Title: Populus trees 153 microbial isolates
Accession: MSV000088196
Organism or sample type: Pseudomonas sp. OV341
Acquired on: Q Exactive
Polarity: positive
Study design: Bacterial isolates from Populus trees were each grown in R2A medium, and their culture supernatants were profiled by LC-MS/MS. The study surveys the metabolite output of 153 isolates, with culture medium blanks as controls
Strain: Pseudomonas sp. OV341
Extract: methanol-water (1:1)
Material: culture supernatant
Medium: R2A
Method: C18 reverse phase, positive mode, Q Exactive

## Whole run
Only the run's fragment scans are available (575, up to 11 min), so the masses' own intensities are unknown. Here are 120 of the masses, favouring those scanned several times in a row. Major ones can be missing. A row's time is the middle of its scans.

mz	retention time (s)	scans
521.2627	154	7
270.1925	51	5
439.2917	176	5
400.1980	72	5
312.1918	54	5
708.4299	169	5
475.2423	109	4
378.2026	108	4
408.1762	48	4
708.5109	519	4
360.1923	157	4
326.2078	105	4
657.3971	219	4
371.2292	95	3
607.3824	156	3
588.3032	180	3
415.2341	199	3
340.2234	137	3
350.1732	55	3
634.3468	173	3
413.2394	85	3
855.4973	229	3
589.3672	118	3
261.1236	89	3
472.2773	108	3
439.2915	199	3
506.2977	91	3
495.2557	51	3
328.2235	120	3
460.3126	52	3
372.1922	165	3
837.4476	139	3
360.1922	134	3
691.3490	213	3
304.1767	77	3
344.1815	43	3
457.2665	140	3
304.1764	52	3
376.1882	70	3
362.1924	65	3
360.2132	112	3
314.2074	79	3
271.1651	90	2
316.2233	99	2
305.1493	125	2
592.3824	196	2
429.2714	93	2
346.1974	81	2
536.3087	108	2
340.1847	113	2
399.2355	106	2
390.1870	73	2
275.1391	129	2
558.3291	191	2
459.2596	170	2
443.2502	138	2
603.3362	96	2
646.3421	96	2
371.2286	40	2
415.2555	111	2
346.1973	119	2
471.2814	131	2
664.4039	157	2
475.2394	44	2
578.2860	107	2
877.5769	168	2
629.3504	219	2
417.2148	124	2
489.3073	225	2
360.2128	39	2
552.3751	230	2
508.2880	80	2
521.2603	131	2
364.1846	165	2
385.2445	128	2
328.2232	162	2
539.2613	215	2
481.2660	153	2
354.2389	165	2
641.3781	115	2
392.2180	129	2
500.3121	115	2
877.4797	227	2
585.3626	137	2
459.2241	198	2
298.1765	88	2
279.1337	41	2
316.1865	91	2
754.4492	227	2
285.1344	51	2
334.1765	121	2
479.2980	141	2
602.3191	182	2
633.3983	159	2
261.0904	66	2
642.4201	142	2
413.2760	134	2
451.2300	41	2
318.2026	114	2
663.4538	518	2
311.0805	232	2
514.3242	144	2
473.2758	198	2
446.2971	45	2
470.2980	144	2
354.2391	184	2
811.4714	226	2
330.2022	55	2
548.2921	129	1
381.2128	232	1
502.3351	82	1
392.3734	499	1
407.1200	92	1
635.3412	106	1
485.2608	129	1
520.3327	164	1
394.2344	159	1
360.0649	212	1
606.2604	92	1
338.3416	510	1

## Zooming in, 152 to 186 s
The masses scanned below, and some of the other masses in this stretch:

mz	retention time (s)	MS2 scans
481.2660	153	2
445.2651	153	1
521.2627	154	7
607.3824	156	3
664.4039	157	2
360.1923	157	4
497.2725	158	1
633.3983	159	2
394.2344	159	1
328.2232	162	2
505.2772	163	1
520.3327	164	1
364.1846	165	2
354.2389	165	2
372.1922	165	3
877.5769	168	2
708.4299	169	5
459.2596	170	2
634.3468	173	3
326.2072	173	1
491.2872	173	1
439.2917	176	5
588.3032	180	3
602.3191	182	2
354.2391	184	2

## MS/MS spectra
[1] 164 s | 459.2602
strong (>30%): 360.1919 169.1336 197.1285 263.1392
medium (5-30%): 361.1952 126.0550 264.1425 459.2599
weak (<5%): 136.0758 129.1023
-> C24H35N4O5+; most likely C24H34N4O5 as [M+H]+. No structure assigned. Class: Polypeptides.
Ranked candidates for C24H34N4O5 [M+H]+: CC(C)C(N)C(=O)N1CCCC1C(=O)N1CCCC1C(=O)NC(Cc1ccccc1)C(=O)O (in silico), p=23%; something else, p=77%
Peaks: 459.2599 C24H35N4O5+ (precursor); 360.1919 C19H26N3O4+ loss of C5H9NO; 263.1392 C14H19N2O3+ loss of C10H16N2O2; 197.1285 C10H17N2O2+; 169.1336 C9H17N2O+; 136.0758 C8H10NO+; 126.0550 C6H8NO2+

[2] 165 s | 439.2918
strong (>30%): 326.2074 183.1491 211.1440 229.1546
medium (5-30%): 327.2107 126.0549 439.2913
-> C22H39N4O5+; most likely C22H38N4O5 as [M+H]+. No structure assigned. Class: Polypeptides.
Ranked candidates for C22H38N4O5 [M+H]+: CC(C)CC(N)C(=O)N1CCCC1C(=O)N1CCCC1C(=O)NC(CC(C)C)C(=O)O, p=9%; CCC(C)C(N)C(=O)N1CCCC1C(=O)N1CCCC1C(=O)NC(CC(C)C)C(=O)O (in silico), p=7%; CCC(C)C(NC(=O)C1CCCN1C(=O)C1CCCN1C(=O)C(N)CC(C)C)C(=O)O (in silico), p=4%; CCC(C)C(N)C(=O)N1CCCC1C(=O)N1CCCC1C(=O)NC(C(=O)O)C(C)CC (in silico), p=4%; something else, p=76%
Peaks: 439.2913 C22H39N4O5+ (precursor); 326.2074 C16H28N3O4+ loss of C6H11NO; 229.1546 C11H21N2O3+; 211.1440 C11H19N2O2+; 183.1491 C10H19N2O+; 126.0549 C6H8NO2+

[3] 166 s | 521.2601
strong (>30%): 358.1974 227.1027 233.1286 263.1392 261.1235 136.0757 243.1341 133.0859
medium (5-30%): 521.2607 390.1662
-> C25H37N4O8+; most likely C25H36N4O8 as [M+H]+. No structure assigned.
Peaks: 521.2607 C25H37N4O8+ (precursor); 390.1662 C19H24N3O6+ loss of C6H13NO2; 358.1974 C16H28N3O6+ loss of C9H9NO2; 263.1392 C14H19N2O3+; 261.1235 C14H17N2O3+; 243.1341 C11H19N2O4+; 233.1286 C13H17N2O2+; 227.1027 C10H15N2O4+; 136.0757 C8H10NO+; 133.0859 C6H13O3+

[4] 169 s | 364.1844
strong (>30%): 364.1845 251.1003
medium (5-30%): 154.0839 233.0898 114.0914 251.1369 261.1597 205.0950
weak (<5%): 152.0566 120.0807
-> C16H27N3NaO5+; most likely C16H27N3O5 as [M+Na]+. No structure assigned.
Peaks: 364.1845 C16H27N3NaO5+ (precursor); 261.1597 C15H21N2O2+; 251.1369 C11H20N2NaO3+ loss of C5H7NO2; 251.1003 C10H16N2NaO4+ loss of C6H11NO; 233.0898 C10H14N2NaO3+ loss of C6H13NO2; 205.0950 C9H14N2NaO2+ loss of C7H13NO3; 154.0839 C6H13NNaO2+; 120.0807 C8H10N+; 114.0914 C6H12NO+

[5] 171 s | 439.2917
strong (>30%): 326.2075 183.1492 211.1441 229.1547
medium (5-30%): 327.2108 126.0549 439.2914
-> C22H39N4O5+; most likely C22H38N4O5 as [M+H]+. No structure assigned. Class: Polypeptides.
Ranked candidates for C22H38N4O5 [M+H]+: CC(C)CC(N)C(=O)N1CCCC1C(=O)N1CCCC1C(=O)NC(CC(C)C)C(=O)O, p=9%; CCC(C)C(N)C(=O)N1CCCC1C(=O)N1CCCC1C(=O)NC(CC(C)C)C(=O)O (in silico), p=7%; CCC(C)C(NC(=O)C1CCCN1C(=O)C1CCCN1C(=O)C(N)CC(C)C)C(=O)O (in silico), p=4%; CCC(C)C(N)C(=O)N1CCCC1C(=O)N1CCCC1C(=O)NC(C(=O)O)C(C)CC (in silico), p=4%; something else, p=76%
Peaks: 439.2914 C22H39N4O5+ (precursor); 326.2075 C16H28N3O4+ loss of C6H11NO; 229.1547 C11H21N2O3+; 211.1441 C11H19N2O2+; 183.1492 C10H19N2O+; 126.0549 C6H8NO2+

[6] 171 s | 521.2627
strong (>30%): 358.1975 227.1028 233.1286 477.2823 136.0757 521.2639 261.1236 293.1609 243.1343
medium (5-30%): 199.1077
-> C25H37N4O8+; most likely C25H36N4O8 as [M+H]+. No structure assigned.
Peaks: 521.2639 C25H37N4O8+ (precursor); 358.1975 C16H28N3O6+ loss of C9H9NO2; 261.1236 C14H17N2O3+; 243.1343 C11H19N2O4+; 233.1286 C13H17N2O2+; 227.1028 C10H15N2O4+; 199.1077 C9H15N2O3+; 136.0757 C8H10NO+

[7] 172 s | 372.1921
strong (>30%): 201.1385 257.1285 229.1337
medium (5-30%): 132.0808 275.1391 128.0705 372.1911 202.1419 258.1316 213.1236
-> C20H26N3O4+; most likely C20H25N3O4 as [M+H]+. No structure assigned. Class: Carboxylic acids and derivatives.
Peaks: 372.1911 C20H26N3O4+ (precursor); 275.1391 C15H19N2O3+ loss of C5H7NO; 257.1285 C15H17N2O2+ loss of C5H9NO2; 229.1337 C14H17N2O+ loss of C6H9NO3; 213.1236 C10H17N2O3+ loss of C10H9NO; 201.1385 C13H17N2+ loss of C7H9NO4; 132.0808 C9H10N+; 128.0705 C6H10NO2+

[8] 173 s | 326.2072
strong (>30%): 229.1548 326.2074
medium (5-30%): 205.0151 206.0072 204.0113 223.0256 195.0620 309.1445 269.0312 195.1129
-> C16H28N3O4+; most likely C16H27N3O4 as [M+H]+. No structure assigned.
Peaks: 326.2074 C16H28N3O4+ (precursor); 229.1548 C11H21N2O3+ loss of C5H7NO; 195.1129 C10H15N2O2+ loss of C6H13NO2

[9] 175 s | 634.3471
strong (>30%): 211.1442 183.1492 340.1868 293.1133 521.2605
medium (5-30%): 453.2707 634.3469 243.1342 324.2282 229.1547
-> C31H48N5O9+; most likely C31H47N5O9 as [M+H]+. No structure assigned. Class: Polypeptides.
Peaks: 634.3469 C31H48N5O9+ (precursor); 521.2605 C25H37N4O8+ loss of C6H11NO; 453.2707 C22H37N4O6+ loss of C9H11NO3; 340.1868 C16H26N3O5+; 324.2282 C17H30N3O3+; 293.1133 C14H17N2O5+; 243.1342 C11H19N2O4+; 229.1547 C11H21N2O3+; 211.1442 C11H19N2O2+; 183.1492 C10H19N2O+

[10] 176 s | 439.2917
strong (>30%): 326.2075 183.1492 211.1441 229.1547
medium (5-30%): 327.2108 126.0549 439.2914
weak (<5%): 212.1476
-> C22H39N4O5+; most likely C22H38N4O5 as [M+H]+. No structure assigned. Class: Polypeptides.
Ranked candidates for C22H38N4O5 [M+H]+: CC(C)CC(N)C(=O)N1CCCC1C(=O)N1CCCC1C(=O)NC(CC(C)C)C(=O)O, p=9%; CCC(C)C(N)C(=O)N1CCCC1C(=O)N1CCCC1C(=O)NC(CC(C)C)C(=O)O (in silico), p=7%; CCC(C)C(NC(=O)C1CCCN1C(=O)C1CCCN1C(=O)C(N)CC(C)C)C(=O)O (in silico), p=4%; CCC(C)C(N)C(=O)N1CCCC1C(=O)N1CCCC1C(=O)NC(C(=O)O)C(C)CC (in silico), p=4%; something else, p=76%
Peaks: 439.2914 C22H39N4O5+ (precursor); 326.2075 C16H28N3O4+ loss of C6H11NO; 229.1547 C11H21N2O3+; 211.1441 C11H19N2O2+; 183.1492 C10H19N2O+; 126.0549 C6H8NO2+

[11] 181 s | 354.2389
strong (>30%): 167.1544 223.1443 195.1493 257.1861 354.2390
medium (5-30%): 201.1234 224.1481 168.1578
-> C18H32N3O4+; most likely C18H31N3O4 as [M+H]+. No structure assigned.
Peaks: 354.2390 C18H32N3O4+ (precursor); 257.1861 C13H25N2O3+ loss of C5H7NO; 223.1443 C12H19N2O2+ loss of C6H13NO2; 201.1234 C9H17N2O3+ loss of C9H15NO; 195.1493 C11H19N2O+ loss of C7H13NO3; 167.1544 C10H19N2+ loss of C8H13NO4

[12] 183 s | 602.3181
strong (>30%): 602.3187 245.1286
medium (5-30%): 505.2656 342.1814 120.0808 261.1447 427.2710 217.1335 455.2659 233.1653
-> C30H44N5O8+; most likely C30H43N5O8 as [M+H]+. No structure assigned.
Peaks: 602.3187 C30H44N5O8+ (precursor); 505.2656 C25H37N4O7+ loss of C5H7NO; 342.1814 C19H24N3O3+; 261.1447 C11H21N2O5+; 245.1286 C14H17N2O2+; 233.1653 C14H21N2O+; 217.1335 C13H17N2O+; 120.0808 C8H10N+

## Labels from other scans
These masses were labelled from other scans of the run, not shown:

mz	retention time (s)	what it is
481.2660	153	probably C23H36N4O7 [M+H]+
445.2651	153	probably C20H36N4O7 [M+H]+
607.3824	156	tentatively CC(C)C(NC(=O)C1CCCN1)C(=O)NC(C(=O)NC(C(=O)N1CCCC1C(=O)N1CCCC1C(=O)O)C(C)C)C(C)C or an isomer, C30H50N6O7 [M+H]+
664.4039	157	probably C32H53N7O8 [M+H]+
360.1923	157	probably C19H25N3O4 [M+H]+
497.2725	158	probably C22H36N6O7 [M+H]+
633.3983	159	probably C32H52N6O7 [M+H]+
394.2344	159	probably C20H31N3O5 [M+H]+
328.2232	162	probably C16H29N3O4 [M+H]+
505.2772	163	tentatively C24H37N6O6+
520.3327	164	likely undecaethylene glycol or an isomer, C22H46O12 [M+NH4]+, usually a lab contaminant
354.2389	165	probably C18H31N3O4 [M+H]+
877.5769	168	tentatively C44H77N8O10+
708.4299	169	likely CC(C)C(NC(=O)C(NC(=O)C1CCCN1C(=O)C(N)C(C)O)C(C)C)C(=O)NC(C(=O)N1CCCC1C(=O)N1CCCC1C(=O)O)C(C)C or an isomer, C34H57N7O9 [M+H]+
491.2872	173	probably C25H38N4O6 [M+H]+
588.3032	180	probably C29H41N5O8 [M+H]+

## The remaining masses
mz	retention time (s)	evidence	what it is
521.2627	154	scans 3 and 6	probably C25H36N4O8 [M+H]+
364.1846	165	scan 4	probably C16H27N3O5 [M+Na]+
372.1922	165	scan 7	probably C20H25N3O4 [M+H]+
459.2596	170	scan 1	probably C24H34N4O5 [M+H]+
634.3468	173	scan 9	probably C31H47N5O9 [M+H]+
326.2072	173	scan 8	probably C16H27N3O4 [M+H]+
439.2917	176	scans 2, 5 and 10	probably C22H38N4O5 [M+H]+
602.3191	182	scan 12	probably C30H43N5O8 [M+H]+
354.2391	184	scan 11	probably C18H31N3O4 [M+H]+